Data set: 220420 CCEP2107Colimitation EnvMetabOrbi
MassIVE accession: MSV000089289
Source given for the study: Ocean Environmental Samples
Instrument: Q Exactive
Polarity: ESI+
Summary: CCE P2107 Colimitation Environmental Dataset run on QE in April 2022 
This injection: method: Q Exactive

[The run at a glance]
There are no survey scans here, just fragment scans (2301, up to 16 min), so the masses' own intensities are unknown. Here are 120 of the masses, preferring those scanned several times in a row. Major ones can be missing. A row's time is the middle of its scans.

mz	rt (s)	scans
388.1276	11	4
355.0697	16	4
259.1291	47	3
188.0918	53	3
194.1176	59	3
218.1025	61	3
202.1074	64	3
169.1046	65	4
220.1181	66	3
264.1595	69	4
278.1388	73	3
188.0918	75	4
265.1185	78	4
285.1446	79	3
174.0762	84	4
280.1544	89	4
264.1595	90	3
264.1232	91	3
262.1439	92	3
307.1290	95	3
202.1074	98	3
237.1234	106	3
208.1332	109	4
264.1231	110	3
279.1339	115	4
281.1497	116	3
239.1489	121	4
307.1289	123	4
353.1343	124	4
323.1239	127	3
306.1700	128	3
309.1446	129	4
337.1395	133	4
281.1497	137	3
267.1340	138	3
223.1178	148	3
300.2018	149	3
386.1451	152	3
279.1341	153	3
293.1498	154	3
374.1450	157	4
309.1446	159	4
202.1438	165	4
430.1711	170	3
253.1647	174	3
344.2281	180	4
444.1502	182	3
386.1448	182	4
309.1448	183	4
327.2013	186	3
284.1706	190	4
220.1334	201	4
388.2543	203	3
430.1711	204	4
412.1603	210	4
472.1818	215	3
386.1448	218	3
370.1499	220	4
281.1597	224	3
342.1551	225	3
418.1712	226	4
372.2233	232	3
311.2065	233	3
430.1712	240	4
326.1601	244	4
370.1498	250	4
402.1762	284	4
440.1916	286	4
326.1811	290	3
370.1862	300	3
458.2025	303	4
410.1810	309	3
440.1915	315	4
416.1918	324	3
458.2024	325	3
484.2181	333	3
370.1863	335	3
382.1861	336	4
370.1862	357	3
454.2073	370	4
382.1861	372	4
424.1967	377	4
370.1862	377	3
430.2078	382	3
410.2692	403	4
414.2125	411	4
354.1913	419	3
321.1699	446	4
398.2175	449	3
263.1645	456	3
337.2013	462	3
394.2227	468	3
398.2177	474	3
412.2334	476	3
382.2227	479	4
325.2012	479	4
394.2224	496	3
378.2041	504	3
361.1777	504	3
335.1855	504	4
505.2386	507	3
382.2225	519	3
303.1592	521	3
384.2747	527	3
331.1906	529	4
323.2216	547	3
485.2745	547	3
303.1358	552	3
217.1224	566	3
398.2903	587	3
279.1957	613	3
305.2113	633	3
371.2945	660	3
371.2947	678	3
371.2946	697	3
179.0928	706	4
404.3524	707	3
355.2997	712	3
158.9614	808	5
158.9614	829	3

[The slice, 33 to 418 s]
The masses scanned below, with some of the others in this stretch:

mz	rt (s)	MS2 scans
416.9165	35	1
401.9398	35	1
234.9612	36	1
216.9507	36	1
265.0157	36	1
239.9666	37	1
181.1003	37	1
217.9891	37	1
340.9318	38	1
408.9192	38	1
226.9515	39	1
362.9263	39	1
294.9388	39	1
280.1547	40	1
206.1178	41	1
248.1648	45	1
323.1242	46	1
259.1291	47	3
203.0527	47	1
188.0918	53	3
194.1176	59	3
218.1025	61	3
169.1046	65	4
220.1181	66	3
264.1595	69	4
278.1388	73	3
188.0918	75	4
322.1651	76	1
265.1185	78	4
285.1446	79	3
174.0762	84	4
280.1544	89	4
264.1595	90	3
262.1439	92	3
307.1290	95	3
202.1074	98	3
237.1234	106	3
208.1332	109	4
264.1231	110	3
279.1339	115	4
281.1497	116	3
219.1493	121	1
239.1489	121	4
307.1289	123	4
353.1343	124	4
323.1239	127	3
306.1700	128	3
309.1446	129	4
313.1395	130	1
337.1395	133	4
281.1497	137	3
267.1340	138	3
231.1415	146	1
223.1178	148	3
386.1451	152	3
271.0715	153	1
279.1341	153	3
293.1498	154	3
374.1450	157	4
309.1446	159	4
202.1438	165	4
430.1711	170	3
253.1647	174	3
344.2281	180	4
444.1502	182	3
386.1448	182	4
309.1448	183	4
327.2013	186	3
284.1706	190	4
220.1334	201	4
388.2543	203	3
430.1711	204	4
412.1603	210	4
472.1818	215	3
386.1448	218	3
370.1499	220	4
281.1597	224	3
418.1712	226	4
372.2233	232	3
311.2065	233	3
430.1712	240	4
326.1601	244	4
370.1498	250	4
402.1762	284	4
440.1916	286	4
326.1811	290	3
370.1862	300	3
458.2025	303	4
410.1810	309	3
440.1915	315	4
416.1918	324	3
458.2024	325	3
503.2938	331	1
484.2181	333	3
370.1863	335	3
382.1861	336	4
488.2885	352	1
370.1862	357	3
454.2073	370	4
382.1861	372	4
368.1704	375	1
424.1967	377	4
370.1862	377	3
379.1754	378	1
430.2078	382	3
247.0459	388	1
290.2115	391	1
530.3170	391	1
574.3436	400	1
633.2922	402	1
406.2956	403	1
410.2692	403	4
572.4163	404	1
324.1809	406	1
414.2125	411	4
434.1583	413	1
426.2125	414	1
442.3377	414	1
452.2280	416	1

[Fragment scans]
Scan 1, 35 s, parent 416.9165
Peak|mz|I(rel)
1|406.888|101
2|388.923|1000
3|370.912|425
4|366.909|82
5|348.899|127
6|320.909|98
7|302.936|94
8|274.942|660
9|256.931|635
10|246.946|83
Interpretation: Likely inorganic or metal-containing ion. (p = 0.80)

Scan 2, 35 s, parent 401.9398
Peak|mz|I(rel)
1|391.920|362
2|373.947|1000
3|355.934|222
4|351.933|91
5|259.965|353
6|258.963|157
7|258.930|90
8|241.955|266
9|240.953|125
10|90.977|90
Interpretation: Likely inorganic or metal-containing ion. (p = 0.80)

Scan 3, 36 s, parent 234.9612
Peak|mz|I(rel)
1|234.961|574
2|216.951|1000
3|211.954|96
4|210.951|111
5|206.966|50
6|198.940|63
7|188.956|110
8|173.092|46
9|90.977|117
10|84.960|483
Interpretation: Likely inorganic or metal-containing ion. (p = 0.80)

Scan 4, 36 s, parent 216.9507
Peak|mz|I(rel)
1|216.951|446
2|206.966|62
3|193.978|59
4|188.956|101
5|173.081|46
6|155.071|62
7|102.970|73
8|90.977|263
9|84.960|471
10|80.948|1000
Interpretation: Likely inorganic or metal-containing ion. (p = 0.80)

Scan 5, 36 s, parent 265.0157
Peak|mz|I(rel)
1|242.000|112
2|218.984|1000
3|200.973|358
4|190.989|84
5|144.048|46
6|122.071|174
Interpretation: Likely metal adduct ion. (p = 0.66)

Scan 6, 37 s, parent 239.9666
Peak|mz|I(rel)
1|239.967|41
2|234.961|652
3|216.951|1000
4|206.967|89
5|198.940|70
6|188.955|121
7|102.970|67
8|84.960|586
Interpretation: Likely inorganic or metal-containing ion. (p = 0.80)

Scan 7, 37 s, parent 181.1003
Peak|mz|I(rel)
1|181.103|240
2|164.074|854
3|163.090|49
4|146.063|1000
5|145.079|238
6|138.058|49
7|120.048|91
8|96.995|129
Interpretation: Likely formula C6H16N2O2S ([M+H]+, ion C6H17N2O2S+). (p = 0.77).
Peaks: 120.048 C4H10NOS+; 138.058 C4H12NO2S+; 145.079 C6H13N2S+; 146.063 C6H12NOS+; 163.090 C6H15N2OS+; 164.074 C6H14NO2S+; 181.103 C6H17N2O2S+ precursor

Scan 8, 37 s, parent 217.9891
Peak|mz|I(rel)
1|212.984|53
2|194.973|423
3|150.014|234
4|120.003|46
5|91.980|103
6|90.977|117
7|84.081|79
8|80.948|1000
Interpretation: Likely inorganic or metal-containing ion. (p = 0.80)

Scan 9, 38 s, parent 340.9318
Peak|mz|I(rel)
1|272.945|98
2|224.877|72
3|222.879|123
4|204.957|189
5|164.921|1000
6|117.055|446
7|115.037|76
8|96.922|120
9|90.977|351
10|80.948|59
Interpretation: Likely inorganic or metal-containing ion. (p = 0.80)

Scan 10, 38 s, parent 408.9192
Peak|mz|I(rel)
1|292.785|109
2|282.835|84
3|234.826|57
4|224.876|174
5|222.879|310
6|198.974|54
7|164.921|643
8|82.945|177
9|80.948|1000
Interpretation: Likely inorganic or metal-containing ion. (p = 0.80)

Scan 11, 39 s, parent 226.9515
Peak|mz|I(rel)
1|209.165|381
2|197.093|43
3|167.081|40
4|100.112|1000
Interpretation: Likely salt cluster ion. A better scan would help confirm this. (p = 0.78)

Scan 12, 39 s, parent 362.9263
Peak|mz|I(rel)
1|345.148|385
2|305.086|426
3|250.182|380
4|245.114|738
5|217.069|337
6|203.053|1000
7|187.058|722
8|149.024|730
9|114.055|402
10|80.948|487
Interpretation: Likely salt cluster ion. A better scan would help confirm this. (p = 0.78)

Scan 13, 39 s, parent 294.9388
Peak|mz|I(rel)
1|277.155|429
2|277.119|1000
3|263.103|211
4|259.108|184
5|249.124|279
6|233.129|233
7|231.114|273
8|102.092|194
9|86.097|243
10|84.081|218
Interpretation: Likely salt cluster ion. A better scan would help confirm this. (p = 0.78)

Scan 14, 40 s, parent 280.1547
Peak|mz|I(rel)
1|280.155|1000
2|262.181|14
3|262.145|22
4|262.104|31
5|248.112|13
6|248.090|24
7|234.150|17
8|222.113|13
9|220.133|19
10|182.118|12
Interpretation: Tentative composition C15H22NO4+. (p = 0.81).
Peaks: 182.118 C10H16NO2+; 220.133 C13H18NO2+; 222.113 C12H16NO3+; 234.150 C14H20NO2+; 280.155 C15H22NO4+ precursor

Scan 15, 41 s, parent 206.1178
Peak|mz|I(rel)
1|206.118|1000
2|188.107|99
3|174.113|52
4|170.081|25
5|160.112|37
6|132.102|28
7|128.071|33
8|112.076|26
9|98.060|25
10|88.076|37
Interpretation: Tentative composition C12H16NO2+. (p = 0.81).
Peaks: 88.076 C4H10NO+; 98.060 C5H8NO+; 112.076 C6H10NO+; 128.071 C6H10NO2+; 160.112 C11H14N+; 188.107 C12H14NO+; 206.118 C12H16NO2+ precursor

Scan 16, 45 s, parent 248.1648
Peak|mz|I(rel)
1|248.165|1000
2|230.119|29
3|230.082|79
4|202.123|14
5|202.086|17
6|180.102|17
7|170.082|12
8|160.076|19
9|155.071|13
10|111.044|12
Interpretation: Tentative composition C15H22NO2+.

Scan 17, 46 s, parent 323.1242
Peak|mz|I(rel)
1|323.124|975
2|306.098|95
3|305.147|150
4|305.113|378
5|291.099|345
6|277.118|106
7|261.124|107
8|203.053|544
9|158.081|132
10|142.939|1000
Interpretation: Tentative composition C15H19N2O6+.

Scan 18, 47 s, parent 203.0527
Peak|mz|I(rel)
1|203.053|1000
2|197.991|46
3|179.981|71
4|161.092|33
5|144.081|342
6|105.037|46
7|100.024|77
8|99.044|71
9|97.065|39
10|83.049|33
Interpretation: Tentative composition C6H12NaO6+. A better scan would help confirm this.

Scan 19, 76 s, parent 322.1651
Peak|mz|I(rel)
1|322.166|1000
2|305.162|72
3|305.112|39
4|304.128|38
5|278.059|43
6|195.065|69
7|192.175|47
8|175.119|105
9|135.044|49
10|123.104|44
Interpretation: Likely formula C17H23NO5 ([M+H]+, ion C17H24NO5+). A better scan would help confirm this. (p = 0.75).
Peaks: 135.044 C8H7O2+; 192.175 C13H22N+; 195.065 C10H11O4+; 305.162 C17H23NO4+•; 322.166 C17H24NO5+ precursor

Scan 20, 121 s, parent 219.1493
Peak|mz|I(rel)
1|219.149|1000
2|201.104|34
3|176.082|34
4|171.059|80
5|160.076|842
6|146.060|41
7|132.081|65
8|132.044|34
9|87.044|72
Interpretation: Tentative composition C13H19N2O+. This spectrum alone may not be enough to confirm it. (p = 0.83).
Structure candidates for C13H19N2O [M]+, most likely first: Cinobufotenine, C[N+](C)(C)CCc1c[nH]c2ccc(O)cc12, p=0.13; not listed, p=0.87
Peaks: 132.044 C8H6NO+; 132.081 C9H10N+; 146.060 C9H8NO+; 160.076 C10H10NO+; 219.149 C13H19N2O+ precursor

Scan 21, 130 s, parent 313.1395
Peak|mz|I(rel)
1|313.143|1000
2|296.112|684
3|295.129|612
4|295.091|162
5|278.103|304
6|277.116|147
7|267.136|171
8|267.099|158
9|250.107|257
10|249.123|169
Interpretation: Mass differences fit H2O to 295.129, H2O + NH3 to 278.103, CH2O2 + H2O to 249.123. No confident formula. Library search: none.

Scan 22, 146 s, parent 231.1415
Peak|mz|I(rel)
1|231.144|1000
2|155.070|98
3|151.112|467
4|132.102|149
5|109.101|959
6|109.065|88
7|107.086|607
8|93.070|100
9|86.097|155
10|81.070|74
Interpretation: Low-mass fragments fit 132.102 C6H14NO2+, 109.101 C8H13+, 81.070 C6H9+. No confident formula. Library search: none.

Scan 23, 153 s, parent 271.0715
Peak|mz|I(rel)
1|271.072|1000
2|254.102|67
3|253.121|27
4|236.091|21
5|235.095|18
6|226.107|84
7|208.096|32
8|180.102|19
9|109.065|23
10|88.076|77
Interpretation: Mass differences fit HCl to 235.095. Low-mass fragments fit 109.065 C7H9O+, 88.076 C4H10NO+. No confident formula. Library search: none.

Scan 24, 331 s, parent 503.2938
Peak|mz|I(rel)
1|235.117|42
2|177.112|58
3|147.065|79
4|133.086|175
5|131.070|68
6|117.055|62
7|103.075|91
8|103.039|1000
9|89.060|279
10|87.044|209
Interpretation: Low-mass fragments fit 147.065 C6H11O4+, 133.086 C6H13O3+, 131.070 C6H11O3+, 117.055 C5H9O3+, 103.075 C5H11O2+, 103.039 C4H7O3+, 89.060 C4H9O2+, 87.044 C4H7O2+. Often a marker: 133.086 (polyethylene glycol unit), 89.060 (polyethylene glycol unit); isomers are possible. No confident formula. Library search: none.

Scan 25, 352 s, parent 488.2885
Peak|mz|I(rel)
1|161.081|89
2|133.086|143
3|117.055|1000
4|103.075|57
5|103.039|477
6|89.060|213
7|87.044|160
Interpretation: Low-mass fragments fit 161.081 C7H13O4+, 133.086 C6H13O3+, 117.055 C5H9O3+, 103.075 C5H11O2+, 103.039 C4H7O3+, 89.060 C4H9O2+, 87.044 C4H7O2+. Often a marker: 89.060 (polyethylene glycol unit); isomers are possible. No confident formula. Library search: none.

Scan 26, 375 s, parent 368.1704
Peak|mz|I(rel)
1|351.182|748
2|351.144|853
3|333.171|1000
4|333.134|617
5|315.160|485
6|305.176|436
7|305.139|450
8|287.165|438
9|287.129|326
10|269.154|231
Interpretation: Likely formula C18H22O7 ([M+NH4]+, ion C18H26NO7+). (p = 0.94).
Peaks: 287.129 C17H19O4+; 305.139 C17H21O5+; 333.134 C18H21O6+; 351.144 C18H23O7+

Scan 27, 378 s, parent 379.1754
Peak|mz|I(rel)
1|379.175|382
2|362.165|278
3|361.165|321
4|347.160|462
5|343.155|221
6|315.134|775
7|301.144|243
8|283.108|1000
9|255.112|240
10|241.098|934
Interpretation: Composition C20H27O7+; not identified further. A better scan would help confirm this.

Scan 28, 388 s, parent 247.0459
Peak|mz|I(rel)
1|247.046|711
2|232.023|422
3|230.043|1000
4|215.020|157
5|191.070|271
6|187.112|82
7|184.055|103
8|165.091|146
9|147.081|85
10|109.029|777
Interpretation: Likely formula C10H14O3S2 ([M+H]+, ion C10H15O3S2+). (p = 0.94).
Structure candidates for C10H14O3S2 [M+H]+, most likely first: COc1cc([S+](C)[O-])c(OC)cc1SC (in silico), p=0.18; not listed, p=0.82
Peaks: 109.029 C6H5O2+; 147.081 C10H11O+; 165.091 C10H13O2+; 184.055 C9H12O2S+•; 215.020 C9H11O2S2+; 230.043 C10H14O2S2+•; 232.023 C9H12O3S2+•; 247.046 C10H15O3S2+ precursor

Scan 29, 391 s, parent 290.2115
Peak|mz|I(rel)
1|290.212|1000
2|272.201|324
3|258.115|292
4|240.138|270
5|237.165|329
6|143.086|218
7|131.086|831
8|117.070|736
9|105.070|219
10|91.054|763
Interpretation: Composition C18H28NO2+; not identified further. (p = 0.99).
Peaks: 91.054 C7H7+; 105.070 C8H9+; 117.070 C9H9+; 131.086 C10H11+; 143.086 C11H11+; 237.165 C18H21+; 272.201 C18H26NO+; 290.212 C18H28NO2+ precursor

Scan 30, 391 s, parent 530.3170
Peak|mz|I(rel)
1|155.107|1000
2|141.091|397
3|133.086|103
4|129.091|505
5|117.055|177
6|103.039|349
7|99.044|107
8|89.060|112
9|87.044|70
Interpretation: Likely formula C23H44O12 ([M+NH4]+, ion C23H48NO12+). (p = 0.96).
Peaks: 87.044 C4H7O2+; 89.060 C4H9O2+; 99.044 C5H7O2+; 103.039 C4H7O3+; 117.055 C5H9O3+; 129.091 C7H13O2+; 133.086 C6H13O3+; 141.091 C8H13O2+; 155.107 C9H15O2+

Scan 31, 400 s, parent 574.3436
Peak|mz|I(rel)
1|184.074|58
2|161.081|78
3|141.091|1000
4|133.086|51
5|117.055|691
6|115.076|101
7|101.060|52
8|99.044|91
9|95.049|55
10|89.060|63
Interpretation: Likely formula C25H48O13 ([M+NH4]+, ion C25H52NO13+). (p = 0.94). Class: Carboxylic acids and derivatives.
Structure candidates for C25H48O13 [M+NH4]+, most likely first: COC(=O)COCCOCCOCCOCCOCCOCCOCCOCCOCC(=O)OC(C)(C)C, p=0.11; not listed, p=0.89
Peaks: 89.060 C4H9O2+; 95.049 C6H7O+; 99.044 C5H7O2+; 101.060 C5H9O2+; 115.076 C6H11O2+; 117.055 C5H9O3+; 133.086 C6H13O3+; 141.091 C8H13O2+; 161.081 C7H13O4+

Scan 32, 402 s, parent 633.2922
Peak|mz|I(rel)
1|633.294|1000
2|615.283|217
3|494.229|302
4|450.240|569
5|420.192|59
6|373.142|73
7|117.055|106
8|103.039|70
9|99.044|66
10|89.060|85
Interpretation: Likely formula C34H40N4O8 ([M+H]+, ion C34H41N4O8+). (p = 0.94).
Peaks: 99.044 C5H7O2+; 103.039 C4H7O3+; 117.055 C5H9O3+; 373.142 C22H19N3O3+•; 420.192 C24H26N3O4+; 450.240 C26H32N3O4+; 494.229 C27H32N3O6+; 615.283 C34H39N4O7+; 633.294 C34H41N4O8+ precursor

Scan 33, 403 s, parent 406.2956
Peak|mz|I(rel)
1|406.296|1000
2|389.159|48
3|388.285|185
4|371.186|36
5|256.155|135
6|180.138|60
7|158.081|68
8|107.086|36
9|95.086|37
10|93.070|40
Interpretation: Composition C24H40NO4+; not identified further. (p = 1.00).
Peaks: 93.070 C7H9+; 95.086 C7H11+; 107.086 C8H11+; 158.081 C7H12NO3+; 180.138 C11H18NO+; 256.155 C13H22NO4+; 388.285 C24H38NO3+; 406.296 C24H40NO4+ precursor

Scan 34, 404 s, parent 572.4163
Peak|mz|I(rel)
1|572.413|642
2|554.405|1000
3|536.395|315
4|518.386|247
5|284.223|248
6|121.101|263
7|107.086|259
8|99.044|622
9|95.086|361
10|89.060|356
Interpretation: Composition C31H58NO8+; not identified further. (p = 0.92).
Peaks: 95.086 C7H11+; 99.044 C5H7O2+; 107.086 C8H11+; 121.101 C9H13+; 284.223 C16H30NO3+; 518.386 C31H52NO5+; 536.395 C31H54NO6+; 554.405 C31H56NO7+; 572.413 C31H58NO8+ precursor

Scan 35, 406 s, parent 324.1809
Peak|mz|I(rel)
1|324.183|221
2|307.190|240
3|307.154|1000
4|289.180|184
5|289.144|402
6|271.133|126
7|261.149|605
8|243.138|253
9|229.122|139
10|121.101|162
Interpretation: Composition C17H26NO5+; not identified further. (p = 1.00).
Peaks: 121.101 C9H13+; 229.122 C15H17O2+; 243.138 C16H19O2+; 261.149 C16H21O3+; 271.133 C17H19O3+; 289.144 C17H21O4+; 307.154 C17H23O5+; 324.183 C17H26NO5+ precursor

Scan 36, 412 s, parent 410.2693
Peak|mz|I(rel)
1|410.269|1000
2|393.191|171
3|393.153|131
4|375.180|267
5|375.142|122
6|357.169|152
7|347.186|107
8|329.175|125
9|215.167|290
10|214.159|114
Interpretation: [M+H]+ of C26H35NO3; a weak lead is COC(=O)C=C1CCC2C3CC=C4C=C(N5CCCC5)CCC4(C)C3C(=O)CC12C or something close to it.

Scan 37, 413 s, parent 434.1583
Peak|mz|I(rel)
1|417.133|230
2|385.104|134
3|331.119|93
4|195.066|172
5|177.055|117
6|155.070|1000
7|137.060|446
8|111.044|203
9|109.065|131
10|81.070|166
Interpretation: Likely formula C19H25ClO8 ([M+NH4]+, ion C19H29ClNO8+). (p = 0.90).
Peaks: 81.070 C6H9+; 109.065 C7H9O+; 111.044 C6H7O2+; 137.060 C8H9O2+; 155.070 C8H11O3+; 177.055 C10H9O3+; 195.066 C10H11O4+

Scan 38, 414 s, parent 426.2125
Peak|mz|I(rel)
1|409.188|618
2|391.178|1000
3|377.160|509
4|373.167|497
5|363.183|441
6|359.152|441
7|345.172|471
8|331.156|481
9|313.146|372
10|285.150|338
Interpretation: Composition C21H32NO8+; not identified further. A better scan would help confirm this.

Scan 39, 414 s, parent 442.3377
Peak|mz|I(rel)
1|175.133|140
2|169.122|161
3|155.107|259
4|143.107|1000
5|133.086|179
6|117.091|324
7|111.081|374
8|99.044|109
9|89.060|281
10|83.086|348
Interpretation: Likely formula C21H44O8 ([M+NH4]+, ion C21H48NO8+). (p = 0.97). Class: Organooxygen compounds.
Peaks: 83.086 C6H11+; 89.060 C4H9O2+; 99.044 C5H7O2+; 111.081 C7H11O+; 117.091 C6H13O2+; 133.086 C6H13O3+; 143.107 C8H15O2+; 155.107 C9H15O2+; 169.122 C10H17O2+; 175.133 C9H19O3+

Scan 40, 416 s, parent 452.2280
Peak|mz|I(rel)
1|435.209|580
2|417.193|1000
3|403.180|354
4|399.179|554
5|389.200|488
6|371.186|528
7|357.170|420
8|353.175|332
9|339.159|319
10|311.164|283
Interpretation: Likely formula C23H30O8 ([M+NH4]+, ion C23H34NO8+). (p = 0.95).
Peaks: 311.164 C20H23O3+; 339.159 C21H23O4+; 353.175 C22H25O4+; 357.170 C21H25O5+; 371.186 C22H27O5+

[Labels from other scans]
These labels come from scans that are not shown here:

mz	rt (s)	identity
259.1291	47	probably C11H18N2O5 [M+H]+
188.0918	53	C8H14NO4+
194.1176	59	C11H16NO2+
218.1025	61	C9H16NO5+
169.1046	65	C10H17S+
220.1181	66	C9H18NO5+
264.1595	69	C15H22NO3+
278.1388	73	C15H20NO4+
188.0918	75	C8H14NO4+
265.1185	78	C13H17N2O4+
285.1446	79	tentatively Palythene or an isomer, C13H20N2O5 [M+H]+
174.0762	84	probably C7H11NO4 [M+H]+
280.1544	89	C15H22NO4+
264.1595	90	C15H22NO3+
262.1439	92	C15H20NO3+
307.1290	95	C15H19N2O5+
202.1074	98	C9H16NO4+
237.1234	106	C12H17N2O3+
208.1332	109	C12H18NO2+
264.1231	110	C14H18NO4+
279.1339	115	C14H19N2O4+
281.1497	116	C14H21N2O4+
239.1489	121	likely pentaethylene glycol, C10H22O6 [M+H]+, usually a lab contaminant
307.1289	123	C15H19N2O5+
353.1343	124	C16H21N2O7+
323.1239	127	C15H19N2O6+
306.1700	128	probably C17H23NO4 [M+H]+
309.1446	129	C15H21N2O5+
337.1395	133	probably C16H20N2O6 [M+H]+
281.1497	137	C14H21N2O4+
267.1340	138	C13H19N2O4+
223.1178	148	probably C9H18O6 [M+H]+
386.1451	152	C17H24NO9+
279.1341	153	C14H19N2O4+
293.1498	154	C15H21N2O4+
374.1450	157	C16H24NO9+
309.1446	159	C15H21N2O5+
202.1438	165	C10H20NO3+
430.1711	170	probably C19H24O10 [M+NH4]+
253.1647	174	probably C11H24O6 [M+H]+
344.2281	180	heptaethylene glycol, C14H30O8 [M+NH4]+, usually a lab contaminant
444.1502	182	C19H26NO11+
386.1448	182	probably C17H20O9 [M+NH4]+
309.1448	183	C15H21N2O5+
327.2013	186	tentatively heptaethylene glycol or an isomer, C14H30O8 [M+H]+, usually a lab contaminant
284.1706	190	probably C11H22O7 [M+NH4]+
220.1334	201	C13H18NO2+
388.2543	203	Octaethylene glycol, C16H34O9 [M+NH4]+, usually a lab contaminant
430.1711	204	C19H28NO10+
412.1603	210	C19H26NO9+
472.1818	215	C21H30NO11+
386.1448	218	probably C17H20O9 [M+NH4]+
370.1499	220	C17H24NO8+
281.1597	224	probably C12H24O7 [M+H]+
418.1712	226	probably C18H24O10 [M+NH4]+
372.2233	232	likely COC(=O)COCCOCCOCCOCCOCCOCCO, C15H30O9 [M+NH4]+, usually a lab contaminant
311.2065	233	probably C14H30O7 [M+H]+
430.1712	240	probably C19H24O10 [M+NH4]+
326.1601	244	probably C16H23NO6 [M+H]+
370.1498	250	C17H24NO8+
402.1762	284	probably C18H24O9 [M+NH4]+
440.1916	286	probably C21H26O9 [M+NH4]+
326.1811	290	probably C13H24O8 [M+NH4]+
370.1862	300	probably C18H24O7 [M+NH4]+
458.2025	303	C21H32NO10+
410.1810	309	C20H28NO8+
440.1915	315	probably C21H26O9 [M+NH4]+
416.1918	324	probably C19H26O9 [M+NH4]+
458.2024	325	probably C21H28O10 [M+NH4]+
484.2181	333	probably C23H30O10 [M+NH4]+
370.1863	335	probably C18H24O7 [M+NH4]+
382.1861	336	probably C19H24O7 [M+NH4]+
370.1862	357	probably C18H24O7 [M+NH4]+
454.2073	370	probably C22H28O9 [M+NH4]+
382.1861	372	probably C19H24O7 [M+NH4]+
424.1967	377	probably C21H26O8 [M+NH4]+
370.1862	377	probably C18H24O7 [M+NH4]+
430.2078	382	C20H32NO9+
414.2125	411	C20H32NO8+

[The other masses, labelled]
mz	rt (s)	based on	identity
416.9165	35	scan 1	probably an inorganic or metal-containing ion
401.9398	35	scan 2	probably an inorganic or metal-containing ion
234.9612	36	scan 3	probably an inorganic or metal-containing ion
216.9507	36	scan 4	probably an inorganic or metal-containing ion
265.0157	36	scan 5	probably a metal adduct ion
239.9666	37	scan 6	probably an inorganic or metal-containing ion
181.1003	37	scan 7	probably C6H16N2O2S [M+H]+
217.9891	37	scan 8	probably an inorganic or metal-containing ion
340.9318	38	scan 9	probably an inorganic or metal-containing ion
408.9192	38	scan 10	probably an inorganic or metal-containing ion
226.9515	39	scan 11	probably a salt cluster ion
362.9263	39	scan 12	probably a salt cluster ion
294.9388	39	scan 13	probably a salt cluster ion
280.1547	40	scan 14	tentatively C15H22NO4+
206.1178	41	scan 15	tentatively C12H16NO2+
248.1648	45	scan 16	tentatively C15H22NO2+
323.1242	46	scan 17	tentatively C15H19N2O6+
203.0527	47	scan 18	tentatively C6H12NaO6+
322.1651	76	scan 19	probably C17H23NO5 [M+H]+
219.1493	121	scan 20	tentatively C13H19N2O+
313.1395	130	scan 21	unlabelled
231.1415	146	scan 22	unlabelled
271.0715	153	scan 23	unlabelled
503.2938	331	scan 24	unlabelled
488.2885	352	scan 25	unlabelled
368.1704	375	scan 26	probably C18H22O7 [M+NH4]+
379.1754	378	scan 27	probably C20H27O7+
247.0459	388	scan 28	probably C10H14O3S2 [M+H]+
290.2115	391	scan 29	C18H28NO2+
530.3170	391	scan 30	probably C23H44O12 [M+NH4]+
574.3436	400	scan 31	probably C25H48O13 [M+NH4]+
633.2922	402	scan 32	probably C34H40N4O8 [M+H]+
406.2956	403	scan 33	C24H40NO4+
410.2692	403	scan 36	tentatively COC(=O)C=C1CCC2C3CC=C4C=C(N5CCCC5)CCC4(C)C3C(=O)CC12C or an isomer, C26H35NO3 [M+H]+
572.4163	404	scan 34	C31H58NO8+
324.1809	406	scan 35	C17H26NO5+
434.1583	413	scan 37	probably C19H25ClO8 [M+NH4]+
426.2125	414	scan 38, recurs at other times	probably C21H32NO8+ (perhaps background, or a peak's tail)
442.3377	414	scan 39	probably C21H44O8 [M+NH4]+
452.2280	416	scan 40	probably C23H30O8 [M+NH4]+